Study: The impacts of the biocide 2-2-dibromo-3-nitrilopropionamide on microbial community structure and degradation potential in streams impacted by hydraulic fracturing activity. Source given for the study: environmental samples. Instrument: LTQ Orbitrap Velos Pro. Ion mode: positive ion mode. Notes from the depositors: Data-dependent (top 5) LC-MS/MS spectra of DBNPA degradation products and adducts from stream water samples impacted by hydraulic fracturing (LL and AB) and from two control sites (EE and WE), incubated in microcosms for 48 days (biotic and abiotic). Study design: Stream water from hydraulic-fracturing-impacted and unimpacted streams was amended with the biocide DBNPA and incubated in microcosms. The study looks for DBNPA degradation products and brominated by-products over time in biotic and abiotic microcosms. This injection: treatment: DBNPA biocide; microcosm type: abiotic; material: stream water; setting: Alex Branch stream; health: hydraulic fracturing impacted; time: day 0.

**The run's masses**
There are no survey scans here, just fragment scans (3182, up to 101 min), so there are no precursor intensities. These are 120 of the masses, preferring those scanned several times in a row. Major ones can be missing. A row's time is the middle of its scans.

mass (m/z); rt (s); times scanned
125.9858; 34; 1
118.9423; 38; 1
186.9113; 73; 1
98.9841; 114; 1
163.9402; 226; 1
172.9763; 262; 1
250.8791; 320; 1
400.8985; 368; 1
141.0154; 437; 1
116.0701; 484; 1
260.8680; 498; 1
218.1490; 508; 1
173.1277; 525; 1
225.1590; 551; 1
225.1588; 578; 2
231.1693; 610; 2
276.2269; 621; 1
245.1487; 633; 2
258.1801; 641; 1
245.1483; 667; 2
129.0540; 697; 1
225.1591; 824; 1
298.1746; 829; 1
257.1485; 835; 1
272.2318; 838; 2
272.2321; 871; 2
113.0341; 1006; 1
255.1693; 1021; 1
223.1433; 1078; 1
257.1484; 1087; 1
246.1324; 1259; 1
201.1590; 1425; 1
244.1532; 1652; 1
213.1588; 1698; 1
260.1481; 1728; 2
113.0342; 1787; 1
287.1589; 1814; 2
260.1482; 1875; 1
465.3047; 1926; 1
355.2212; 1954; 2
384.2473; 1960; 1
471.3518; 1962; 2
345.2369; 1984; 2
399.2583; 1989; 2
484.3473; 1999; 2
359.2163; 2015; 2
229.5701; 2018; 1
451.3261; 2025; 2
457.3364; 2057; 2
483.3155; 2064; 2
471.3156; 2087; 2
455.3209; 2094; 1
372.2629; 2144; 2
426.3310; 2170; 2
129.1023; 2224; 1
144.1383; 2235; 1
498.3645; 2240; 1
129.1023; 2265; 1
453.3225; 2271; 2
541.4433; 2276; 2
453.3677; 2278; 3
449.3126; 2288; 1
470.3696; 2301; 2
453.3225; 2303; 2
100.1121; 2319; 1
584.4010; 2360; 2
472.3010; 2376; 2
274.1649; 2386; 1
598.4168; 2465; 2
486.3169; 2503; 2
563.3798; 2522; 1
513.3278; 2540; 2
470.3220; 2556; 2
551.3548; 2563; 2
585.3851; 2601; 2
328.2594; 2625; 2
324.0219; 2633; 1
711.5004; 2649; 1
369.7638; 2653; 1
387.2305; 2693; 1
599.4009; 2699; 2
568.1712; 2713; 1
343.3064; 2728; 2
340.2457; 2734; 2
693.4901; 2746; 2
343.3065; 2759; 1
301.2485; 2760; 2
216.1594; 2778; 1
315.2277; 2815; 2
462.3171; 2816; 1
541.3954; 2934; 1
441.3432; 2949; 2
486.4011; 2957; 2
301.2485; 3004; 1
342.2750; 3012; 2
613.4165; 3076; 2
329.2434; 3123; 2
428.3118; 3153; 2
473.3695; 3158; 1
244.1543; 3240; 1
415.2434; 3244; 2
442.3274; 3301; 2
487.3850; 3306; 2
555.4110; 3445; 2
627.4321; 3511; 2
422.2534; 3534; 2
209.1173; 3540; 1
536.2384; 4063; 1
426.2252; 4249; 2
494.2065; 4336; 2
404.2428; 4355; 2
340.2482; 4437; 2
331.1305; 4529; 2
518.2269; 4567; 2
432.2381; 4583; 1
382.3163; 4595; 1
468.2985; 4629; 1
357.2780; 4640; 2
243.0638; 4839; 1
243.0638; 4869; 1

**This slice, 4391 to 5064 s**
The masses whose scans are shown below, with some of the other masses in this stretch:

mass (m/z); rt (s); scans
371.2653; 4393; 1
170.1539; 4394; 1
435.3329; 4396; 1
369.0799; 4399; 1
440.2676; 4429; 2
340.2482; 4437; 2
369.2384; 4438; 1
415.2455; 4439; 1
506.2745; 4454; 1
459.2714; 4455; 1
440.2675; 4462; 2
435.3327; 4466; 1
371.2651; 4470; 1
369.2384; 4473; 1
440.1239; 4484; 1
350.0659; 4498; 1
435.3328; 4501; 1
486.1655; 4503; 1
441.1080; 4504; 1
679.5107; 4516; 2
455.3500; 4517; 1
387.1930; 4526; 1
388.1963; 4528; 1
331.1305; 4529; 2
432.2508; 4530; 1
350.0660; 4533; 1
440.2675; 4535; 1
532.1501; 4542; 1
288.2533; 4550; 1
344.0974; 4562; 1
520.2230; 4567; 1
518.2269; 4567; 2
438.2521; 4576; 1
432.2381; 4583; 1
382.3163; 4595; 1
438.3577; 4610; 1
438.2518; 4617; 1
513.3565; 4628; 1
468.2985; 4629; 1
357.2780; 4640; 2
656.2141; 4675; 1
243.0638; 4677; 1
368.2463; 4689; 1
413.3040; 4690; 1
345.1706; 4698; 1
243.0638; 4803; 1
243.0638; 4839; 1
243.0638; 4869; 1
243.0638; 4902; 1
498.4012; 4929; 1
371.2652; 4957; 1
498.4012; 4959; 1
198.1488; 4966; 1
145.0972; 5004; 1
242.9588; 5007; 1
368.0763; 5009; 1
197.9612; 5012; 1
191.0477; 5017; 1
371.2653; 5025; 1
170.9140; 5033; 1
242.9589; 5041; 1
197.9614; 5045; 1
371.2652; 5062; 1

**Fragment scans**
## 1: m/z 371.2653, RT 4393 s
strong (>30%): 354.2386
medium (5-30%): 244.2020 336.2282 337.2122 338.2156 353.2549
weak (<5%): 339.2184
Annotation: Neutral losses: NH3 to 354.2386. Assigned product ions: 354.2386 C18H32N3O4+, 353.2549 C18H33N4O3+, 336.2282 C18H30N3O3+, 244.2020 C12H26N3O2+. [M+H]+ of C18H34N4O4; a weak lead is N'-[6-[(6-amino-6-oxohexanoyl)amino]hexyl]hexanediamide, NC(=O)CCCCC(=O)NCCCCCCNC(=O)CCCCC(N)=O or something close to it.
Ranked candidates for C18H34N4O4 [M+H]+:
- N'-[6-[(6-amino-6-oxohexanoyl)amino]hexyl]hexanediamide, NC(=O)CCCCC(=O)NCCCCCCNC(=O)CCCCC(N)=O (0.39)
- not listed (0.61)

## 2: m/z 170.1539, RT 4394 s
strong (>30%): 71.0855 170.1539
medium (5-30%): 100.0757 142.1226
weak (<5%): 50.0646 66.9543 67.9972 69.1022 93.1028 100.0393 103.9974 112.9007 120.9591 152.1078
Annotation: Neutral losses: C2H4 to 142.1226. Tentative composition C10H20NO+. The call may need more than this one scan.

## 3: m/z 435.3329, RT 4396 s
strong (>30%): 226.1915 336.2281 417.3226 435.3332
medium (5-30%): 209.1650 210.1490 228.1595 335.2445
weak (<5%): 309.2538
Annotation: Neutral losses: H2O to 417.3226. Ranked ion formulas (unconfirmed): C24H43N4O3+ 0.89. The first would be C24H42N4O3 as [M+H]+. Under C24H43N4O3+: peaks explained: 417.3226 C24H41N4O2+, 336.2281 C18H30N3O3+, 335.2445 C18H31N4O2+, 226.1915 C12H24N3O+, 210.1490 C12H20NO2+, 209.1650 C12H21N2O+.

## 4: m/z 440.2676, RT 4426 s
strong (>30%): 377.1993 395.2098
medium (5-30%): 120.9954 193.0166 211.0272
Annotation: Neutral losses: C2H7N to 395.2098. Ranked ion formulas (unconfirmed): C20H42NO7S+ 0.52. Under C20H42NO7S+: assigned product ions: 395.2098 C18H35O7S+, 377.1993 C18H33O6S+, 211.0272 C6H11O6S+, 193.0166 C6H9O5S+.

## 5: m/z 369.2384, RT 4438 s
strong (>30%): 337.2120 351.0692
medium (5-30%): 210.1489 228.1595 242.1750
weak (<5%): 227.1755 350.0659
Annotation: Neutral losses: CH4O to 337.2120. Assigned ions: 337.2120 C18H29N2O4+, 210.1489 C12H20NO2+. Tentative composition C19H33N2O5+.

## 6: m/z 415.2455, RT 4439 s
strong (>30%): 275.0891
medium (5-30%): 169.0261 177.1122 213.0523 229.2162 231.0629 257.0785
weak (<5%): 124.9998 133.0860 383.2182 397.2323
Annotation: Ranked ion formulas (unconfirmed): C18H40O8P+ 0.69. The first would be C18H39O8P as [M+H]+.

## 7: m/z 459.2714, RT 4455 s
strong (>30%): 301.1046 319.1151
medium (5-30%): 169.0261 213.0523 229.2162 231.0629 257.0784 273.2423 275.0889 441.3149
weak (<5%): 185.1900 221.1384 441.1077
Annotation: Fragment formulas: 319.1151 C10H24O9P+, 301.1046 C10H22O8P+. [M+H]+ of C20H43O9P; a weak lead is CCCCCCCCCCOCCOCCOCCOCCOCCOP(=O)(O)O or something close to it. Class: Organic phosphoric acids and derivatives.
Ranked candidates for C20H43O9P [M+H]+:
- CCCCCCCCCCOCCOCCOCCOCCOCCOP(=O)(O)O (0.41)
- not listed (0.59)

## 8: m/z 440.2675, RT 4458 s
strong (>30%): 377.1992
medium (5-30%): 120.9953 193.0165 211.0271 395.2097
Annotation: Neutral losses: C2H7N to 395.2097. Ranked ion formulas (unconfirmed): C20H42NO7S+ 0.48.

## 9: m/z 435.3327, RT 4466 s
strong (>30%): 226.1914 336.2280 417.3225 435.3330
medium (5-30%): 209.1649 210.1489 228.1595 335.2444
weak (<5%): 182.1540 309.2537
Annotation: Neutral losses: H2O to 417.3225. Ranked ion formulas (unconfirmed): C24H43N4O3+ 0.89. The first would be C24H42N4O3 as [M+H]+.

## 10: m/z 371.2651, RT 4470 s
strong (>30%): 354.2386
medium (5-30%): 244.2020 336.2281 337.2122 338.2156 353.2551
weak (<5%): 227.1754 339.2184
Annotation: Neutral losses: NH3 to 354.2386. [M+H]+ of C18H34N4O4; a weak lead is N'-[6-[(6-amino-6-oxohexanoyl)amino]hexyl]hexanediamide, NC(=O)CCCCC(=O)NCCCCCCNC(=O)CCCCC(N)=O or something close to it.
Ranked candidates for C18H34N4O4 [M+H]+:
- N'-[6-[(6-amino-6-oxohexanoyl)amino]hexyl]hexanediamide, NC(=O)CCCCC(=O)NCCCCCCNC(=O)CCCCC(N)=O (0.39)
- not listed (0.61)

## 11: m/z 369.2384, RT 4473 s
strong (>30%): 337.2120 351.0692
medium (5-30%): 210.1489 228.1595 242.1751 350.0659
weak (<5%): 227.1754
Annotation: Neutral losses: CH4O to 337.2120. Tentative composition C19H33N2O5+.

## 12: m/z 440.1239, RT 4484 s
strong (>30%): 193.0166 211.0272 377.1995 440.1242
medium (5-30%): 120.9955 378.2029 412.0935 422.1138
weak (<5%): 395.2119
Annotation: Neutral losses: H2O to 422.1138, C2H4 to 412.0935.

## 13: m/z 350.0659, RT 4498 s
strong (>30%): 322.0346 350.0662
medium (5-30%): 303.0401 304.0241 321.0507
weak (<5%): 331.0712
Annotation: Neutral losses: C2H4 to 322.0346, C2H6O to 304.0241.

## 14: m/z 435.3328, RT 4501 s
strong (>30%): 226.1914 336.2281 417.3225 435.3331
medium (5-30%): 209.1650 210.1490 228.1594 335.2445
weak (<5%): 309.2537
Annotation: Neutral losses: H2O to 417.3225. Ranked ion formulas (unconfirmed): C24H43N4O3+ 0.89. The first would be C24H42N4O3 as [M+H]+.

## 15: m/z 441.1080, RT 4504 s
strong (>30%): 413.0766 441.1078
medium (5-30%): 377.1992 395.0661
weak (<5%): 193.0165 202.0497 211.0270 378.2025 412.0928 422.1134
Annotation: Neutral losses: C2H4 to 413.0766, C2H6O to 395.0661. Tentative composition C25H17N2O6+.
Ranked candidates for C25H16N2O6 [M+H]+:
- CCOC(=O)c1ccc(N2C(=O)c3ccc(-c4nc5ccccc5c(=O)o4)cc3C2=O)cc1 (0.18)
- CCOC(=O)c1cccc(N2C(=O)c3ccc(-c4nc5ccccc5c(=O)o4)cc3C2=O)c1 (in silico) (0.04)
- not listed (0.78)

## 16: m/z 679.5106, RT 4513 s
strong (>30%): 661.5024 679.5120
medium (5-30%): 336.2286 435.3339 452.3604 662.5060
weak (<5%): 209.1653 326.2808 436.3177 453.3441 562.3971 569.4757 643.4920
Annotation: Neutral losses: H2O to 661.5024. Assigned ions: 661.5024 C36H65N6O5+, 643.4920 C36H63N6O4+, 562.3971 C30H52N5O5+, 452.3604 C24H46N5O3+, 435.3339 C24H43N4O3+, 336.2286 C18H30N3O3+. Tentatively O=C1CCCCC(=O)NCCCCCCNC(=O)CCCCC(=O)NCCCCCCNC(=O)CCCCC(=O)NCCCCCCN1 (C36H66N6O6, [M+H]+).
Ranked candidates for C36H66N6O6 [M+H]+:
- O=C1CCCCC(=O)NCCCCCCNC(=O)CCCCC(=O)NCCCCCCNC(=O)CCCCC(=O)NCCCCCCN1 (0.63)
- not listed (0.37)

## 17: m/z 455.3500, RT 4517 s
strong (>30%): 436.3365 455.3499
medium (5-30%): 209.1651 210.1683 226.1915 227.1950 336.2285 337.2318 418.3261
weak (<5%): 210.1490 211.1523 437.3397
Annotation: Tentative composition C24H45N4O4+. The selected precursor is its M+2 isotope peak.

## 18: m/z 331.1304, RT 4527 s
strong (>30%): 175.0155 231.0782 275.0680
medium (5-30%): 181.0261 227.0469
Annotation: Neutral losses: C4H8 to 275.0680. Fragment formulas: 275.0680 C11H16O6P+, 231.0782 C10H16O4P+, 227.0469 C10H12O4P+, 181.0261 C5H10O5P+, 175.0155 C6H8O4P+. Tentative composition C15H24O6P+.
Ranked candidates for C15H23O6P [M+H]+:
- CCCCOP(=O)(OCC1(CO)COC1)Oc1ccccc1 (in silico) (0.15)
- not listed (0.85)

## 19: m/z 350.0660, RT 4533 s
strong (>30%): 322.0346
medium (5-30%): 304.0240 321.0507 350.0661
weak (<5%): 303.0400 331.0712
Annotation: Neutral losses: C2H4 to 322.0346.

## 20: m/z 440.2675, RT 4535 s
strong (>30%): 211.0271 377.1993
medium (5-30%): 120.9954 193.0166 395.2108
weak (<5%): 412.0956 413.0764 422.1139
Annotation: Ranked ion formulas (unconfirmed): C20H42NO7S+ 0.47.

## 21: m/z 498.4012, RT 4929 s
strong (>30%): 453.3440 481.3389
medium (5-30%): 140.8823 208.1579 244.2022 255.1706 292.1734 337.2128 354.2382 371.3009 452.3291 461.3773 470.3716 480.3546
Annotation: Neutral losses: C2H4 to 470.3716, C2H7N to 453.3440.

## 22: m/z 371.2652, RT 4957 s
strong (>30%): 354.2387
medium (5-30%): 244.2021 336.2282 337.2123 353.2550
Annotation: Neutral losses: NH3 to 354.2387. Fragment formulas: 354.2387 C18H32N3O4+, 353.2550 C18H33N4O3+, 336.2282 C18H30N3O3+, 244.2021 C12H26N3O2+. [M+H]+ of C18H34N4O4; a weak lead is N'-[6-[(6-amino-6-oxohexanoyl)amino]hexyl]hexanediamide, NC(=O)CCCCC(=O)NCCCCCCNC(=O)CCCCC(N)=O or something close to it.
Ranked candidates for C18H34N4O4 [M+H]+:
- N'-[6-[(6-amino-6-oxohexanoyl)amino]hexyl]hexanediamide, NC(=O)CCCCC(=O)NCCCCCCNC(=O)CCCCC(N)=O (0.39)
- not listed (0.61)

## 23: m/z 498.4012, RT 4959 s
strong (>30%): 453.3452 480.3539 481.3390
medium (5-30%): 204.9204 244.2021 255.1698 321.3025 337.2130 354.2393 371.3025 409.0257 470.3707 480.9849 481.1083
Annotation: Neutral losses: C2H4 to 470.3707, C2H7N to 453.3452.

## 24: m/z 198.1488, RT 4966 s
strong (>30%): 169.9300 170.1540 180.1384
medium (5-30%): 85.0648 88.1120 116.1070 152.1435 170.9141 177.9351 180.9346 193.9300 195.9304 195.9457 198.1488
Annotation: Neutral losses: H2O to 180.1384, CO to 170.1540, CH2O2 to 152.1435. Tentative composition C11H20NO2+. The call may need more than this one scan.

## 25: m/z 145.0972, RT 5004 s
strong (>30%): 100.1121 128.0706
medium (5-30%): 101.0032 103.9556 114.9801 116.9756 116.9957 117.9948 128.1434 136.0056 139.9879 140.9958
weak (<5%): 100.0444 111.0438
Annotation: Neutral losses: NH3 to 128.0706. Ion C6H13N2O2+, likely [M+H]+ of C6H12N2O2; structure open. Some main peaks are unassigned, so the spectrum may be mixed.

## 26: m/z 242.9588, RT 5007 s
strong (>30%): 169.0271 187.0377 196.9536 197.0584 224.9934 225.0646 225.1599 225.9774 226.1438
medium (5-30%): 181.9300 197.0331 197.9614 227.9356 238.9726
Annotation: Reads as iron adduct ion (FeC4H10NO5Cl+).

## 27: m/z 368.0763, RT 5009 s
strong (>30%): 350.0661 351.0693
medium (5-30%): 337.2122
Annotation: Neutral losses: H2O to 350.0661. Ranked ion formulas (unconfirmed): C14H19KNO8+ 0.09.

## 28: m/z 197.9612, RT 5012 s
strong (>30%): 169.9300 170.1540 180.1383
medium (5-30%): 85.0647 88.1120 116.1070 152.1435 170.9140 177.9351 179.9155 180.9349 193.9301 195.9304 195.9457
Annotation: Neutral losses: C2H4 to 169.9300.

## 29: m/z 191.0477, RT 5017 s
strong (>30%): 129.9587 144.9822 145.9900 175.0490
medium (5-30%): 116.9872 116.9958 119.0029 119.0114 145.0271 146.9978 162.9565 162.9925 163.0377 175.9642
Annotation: Likely metal adduct ion.

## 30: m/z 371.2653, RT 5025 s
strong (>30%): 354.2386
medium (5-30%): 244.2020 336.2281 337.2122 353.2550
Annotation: Neutral losses: NH3 to 354.2386. Peaks explained: 354.2386 C18H32N3O4+, 336.2281 C18H30N3O3+, 244.2020 C12H26N3O2+. [M+H]+ of C18H34N4O4; a weak lead is N'-[6-[(6-amino-6-oxohexanoyl)amino]hexyl]hexanediamide, NC(=O)CCCCC(=O)NCCCCCCNC(=O)CCCCC(N)=O or something close to it.
Ranked candidates for C18H34N4O4 [M+H]+:
- N'-[6-[(6-amino-6-oxohexanoyl)amino]hexyl]hexanediamide, NC(=O)CCCCC(=O)NCCCCCCNC(=O)CCCCC(N)=O (0.39)
- not listed (0.61)

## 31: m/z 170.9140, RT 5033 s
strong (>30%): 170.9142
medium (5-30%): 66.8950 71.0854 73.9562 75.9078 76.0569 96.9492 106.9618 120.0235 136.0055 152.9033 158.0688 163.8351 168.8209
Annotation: Neutral losses: H2O to 152.9033. Tentative composition C2H3Cl3NaO+.

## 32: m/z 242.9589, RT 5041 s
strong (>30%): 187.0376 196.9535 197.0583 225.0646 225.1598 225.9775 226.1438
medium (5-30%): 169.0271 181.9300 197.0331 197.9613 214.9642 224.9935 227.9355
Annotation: Likely metal adduct ion.

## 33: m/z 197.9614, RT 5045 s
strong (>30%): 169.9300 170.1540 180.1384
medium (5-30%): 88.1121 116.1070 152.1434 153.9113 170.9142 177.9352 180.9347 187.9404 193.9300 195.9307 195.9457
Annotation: Neutral losses: C2H4 to 169.9300.

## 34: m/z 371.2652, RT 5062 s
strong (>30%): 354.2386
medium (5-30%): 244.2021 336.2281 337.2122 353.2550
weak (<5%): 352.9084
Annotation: Neutral losses: NH3 to 354.2386. Assigned product ions: 354.2386 C18H32N3O4+, 353.2550 C18H33N4O3+, 336.2281 C18H30N3O3+, 244.2021 C12H26N3O2+. [M+H]+ of C18H34N4O4; a weak lead is N'-[6-[(6-amino-6-oxohexanoyl)amino]hexyl]hexanediamide, NC(=O)CCCCC(=O)NCCCCCCNC(=O)CCCCC(N)=O or something close to it.
Ranked candidates for C18H34N4O4 [M+H]+:
- N'-[6-[(6-amino-6-oxohexanoyl)amino]hexyl]hexanediamide, NC(=O)CCCCC(=O)NCCCCCCNC(=O)CCCCC(N)=O (0.39)
- not listed (0.61)

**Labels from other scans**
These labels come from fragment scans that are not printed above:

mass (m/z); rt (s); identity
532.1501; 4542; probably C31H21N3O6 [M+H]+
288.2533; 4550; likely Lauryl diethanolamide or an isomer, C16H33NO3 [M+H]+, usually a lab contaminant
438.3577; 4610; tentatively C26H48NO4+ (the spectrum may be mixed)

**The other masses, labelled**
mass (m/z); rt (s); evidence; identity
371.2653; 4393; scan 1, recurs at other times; tentatively N'-[6-[(6-amino-6-oxohexanoyl)amino]hexyl]hexanediamide or an isomer, C18H34N4O4 [M+H]+, usually a lab contaminant (perhaps background, or a peak's tail)
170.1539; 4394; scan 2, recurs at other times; tentatively C10H20NO+ (perhaps background, or a peak's tail)
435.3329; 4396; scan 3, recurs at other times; no label (perhaps background, or a peak's tail)
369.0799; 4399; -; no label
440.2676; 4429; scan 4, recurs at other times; no label (perhaps background, or a peak's tail)
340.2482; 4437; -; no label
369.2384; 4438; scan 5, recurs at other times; tentatively C19H33N2O5+ (perhaps background, or a peak's tail)
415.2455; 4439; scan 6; no label
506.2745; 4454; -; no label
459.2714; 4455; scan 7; tentatively CCCCCCCCCCOCCOCCOCCOCCOCCOP(=O)(O)O or an isomer, C20H43O9P [M+H]+, usually a lab contaminant
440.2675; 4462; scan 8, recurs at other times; no label (perhaps background, or a peak's tail)
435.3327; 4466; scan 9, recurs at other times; no label (perhaps background, or a peak's tail)
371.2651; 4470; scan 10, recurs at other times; tentatively N'-[6-[(6-amino-6-oxohexanoyl)amino]hexyl]hexanediamide or an isomer, C18H34N4O4 [M+H]+, usually a lab contaminant (perhaps background, or a peak's tail)
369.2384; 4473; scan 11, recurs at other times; tentatively C19H33N2O5+ (perhaps background, or a peak's tail)
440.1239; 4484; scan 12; no label
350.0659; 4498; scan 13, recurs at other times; no label (perhaps background, or a peak's tail)
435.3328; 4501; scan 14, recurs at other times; no label (perhaps background, or a peak's tail)
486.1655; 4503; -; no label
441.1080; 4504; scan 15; tentatively C25H17N2O6+
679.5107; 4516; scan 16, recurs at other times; tentatively O=C1CCCCC(=O)NCCCCCCNC(=O)CCCCC(=O)NCCCCCCNC(=O)CCCCC(=O)NCCCCCCN1, C36H66N6O6 [M+H]+, usually a lab contaminant (perhaps background, or a peak's tail)
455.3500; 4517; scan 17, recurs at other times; perhaps an isotope peak of C24H45N4O4+ (perhaps background, or a peak's tail)
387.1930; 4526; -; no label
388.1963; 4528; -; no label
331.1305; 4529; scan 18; tentatively C15H24O6P+
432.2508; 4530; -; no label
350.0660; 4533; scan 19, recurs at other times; no label (perhaps background, or a peak's tail)
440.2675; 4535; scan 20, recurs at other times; no label (perhaps background, or a peak's tail)
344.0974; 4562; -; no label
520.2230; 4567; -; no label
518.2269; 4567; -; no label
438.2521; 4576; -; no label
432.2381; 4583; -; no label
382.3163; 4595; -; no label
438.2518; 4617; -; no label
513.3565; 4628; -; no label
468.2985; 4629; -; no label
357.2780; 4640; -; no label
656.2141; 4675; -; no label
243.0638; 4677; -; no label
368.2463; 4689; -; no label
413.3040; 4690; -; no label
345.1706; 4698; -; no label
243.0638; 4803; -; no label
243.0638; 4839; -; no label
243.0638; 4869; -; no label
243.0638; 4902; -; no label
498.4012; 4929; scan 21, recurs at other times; no label (perhaps background, or a peak's tail)
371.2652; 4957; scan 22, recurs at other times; tentatively N'-[6-[(6-amino-6-oxohexanoyl)amino]hexyl]hexanediamide or an isomer, C18H34N4O4 [M+H]+, usually a lab contaminant (perhaps background, or a peak's tail)
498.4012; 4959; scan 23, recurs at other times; no label (perhaps background, or a peak's tail)
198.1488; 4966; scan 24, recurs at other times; tentatively C11H20NO2+ (perhaps background, or a peak's tail)
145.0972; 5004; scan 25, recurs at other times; probably C6H12N2O2 [M+H]+ (the spectrum may be mixed) (perhaps background, or a peak's tail)
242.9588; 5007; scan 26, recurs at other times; probably an iron adduct ion (perhaps background, or a peak's tail)
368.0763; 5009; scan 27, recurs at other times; no label (perhaps background, or a peak's tail)
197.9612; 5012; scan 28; no label
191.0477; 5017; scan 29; probably a metal adduct ion
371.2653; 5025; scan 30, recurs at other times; tentatively N'-[6-[(6-amino-6-oxohexanoyl)amino]hexyl]hexanediamide or an isomer, C18H34N4O4 [M+H]+, usually a lab contaminant (perhaps background, or a peak's tail)
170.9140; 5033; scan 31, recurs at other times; tentatively C2H3Cl3NaO+ (perhaps background, or a peak's tail)
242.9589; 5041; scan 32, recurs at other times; probably a metal adduct ion (perhaps background, or a peak's tail)
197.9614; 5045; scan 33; no label
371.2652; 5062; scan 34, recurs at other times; tentatively N'-[6-[(6-amino-6-oxohexanoyl)amino]hexyl]hexanediamide or an isomer, C18H34N4O4 [M+H]+, usually a lab contaminant (perhaps background, or a peak's tail)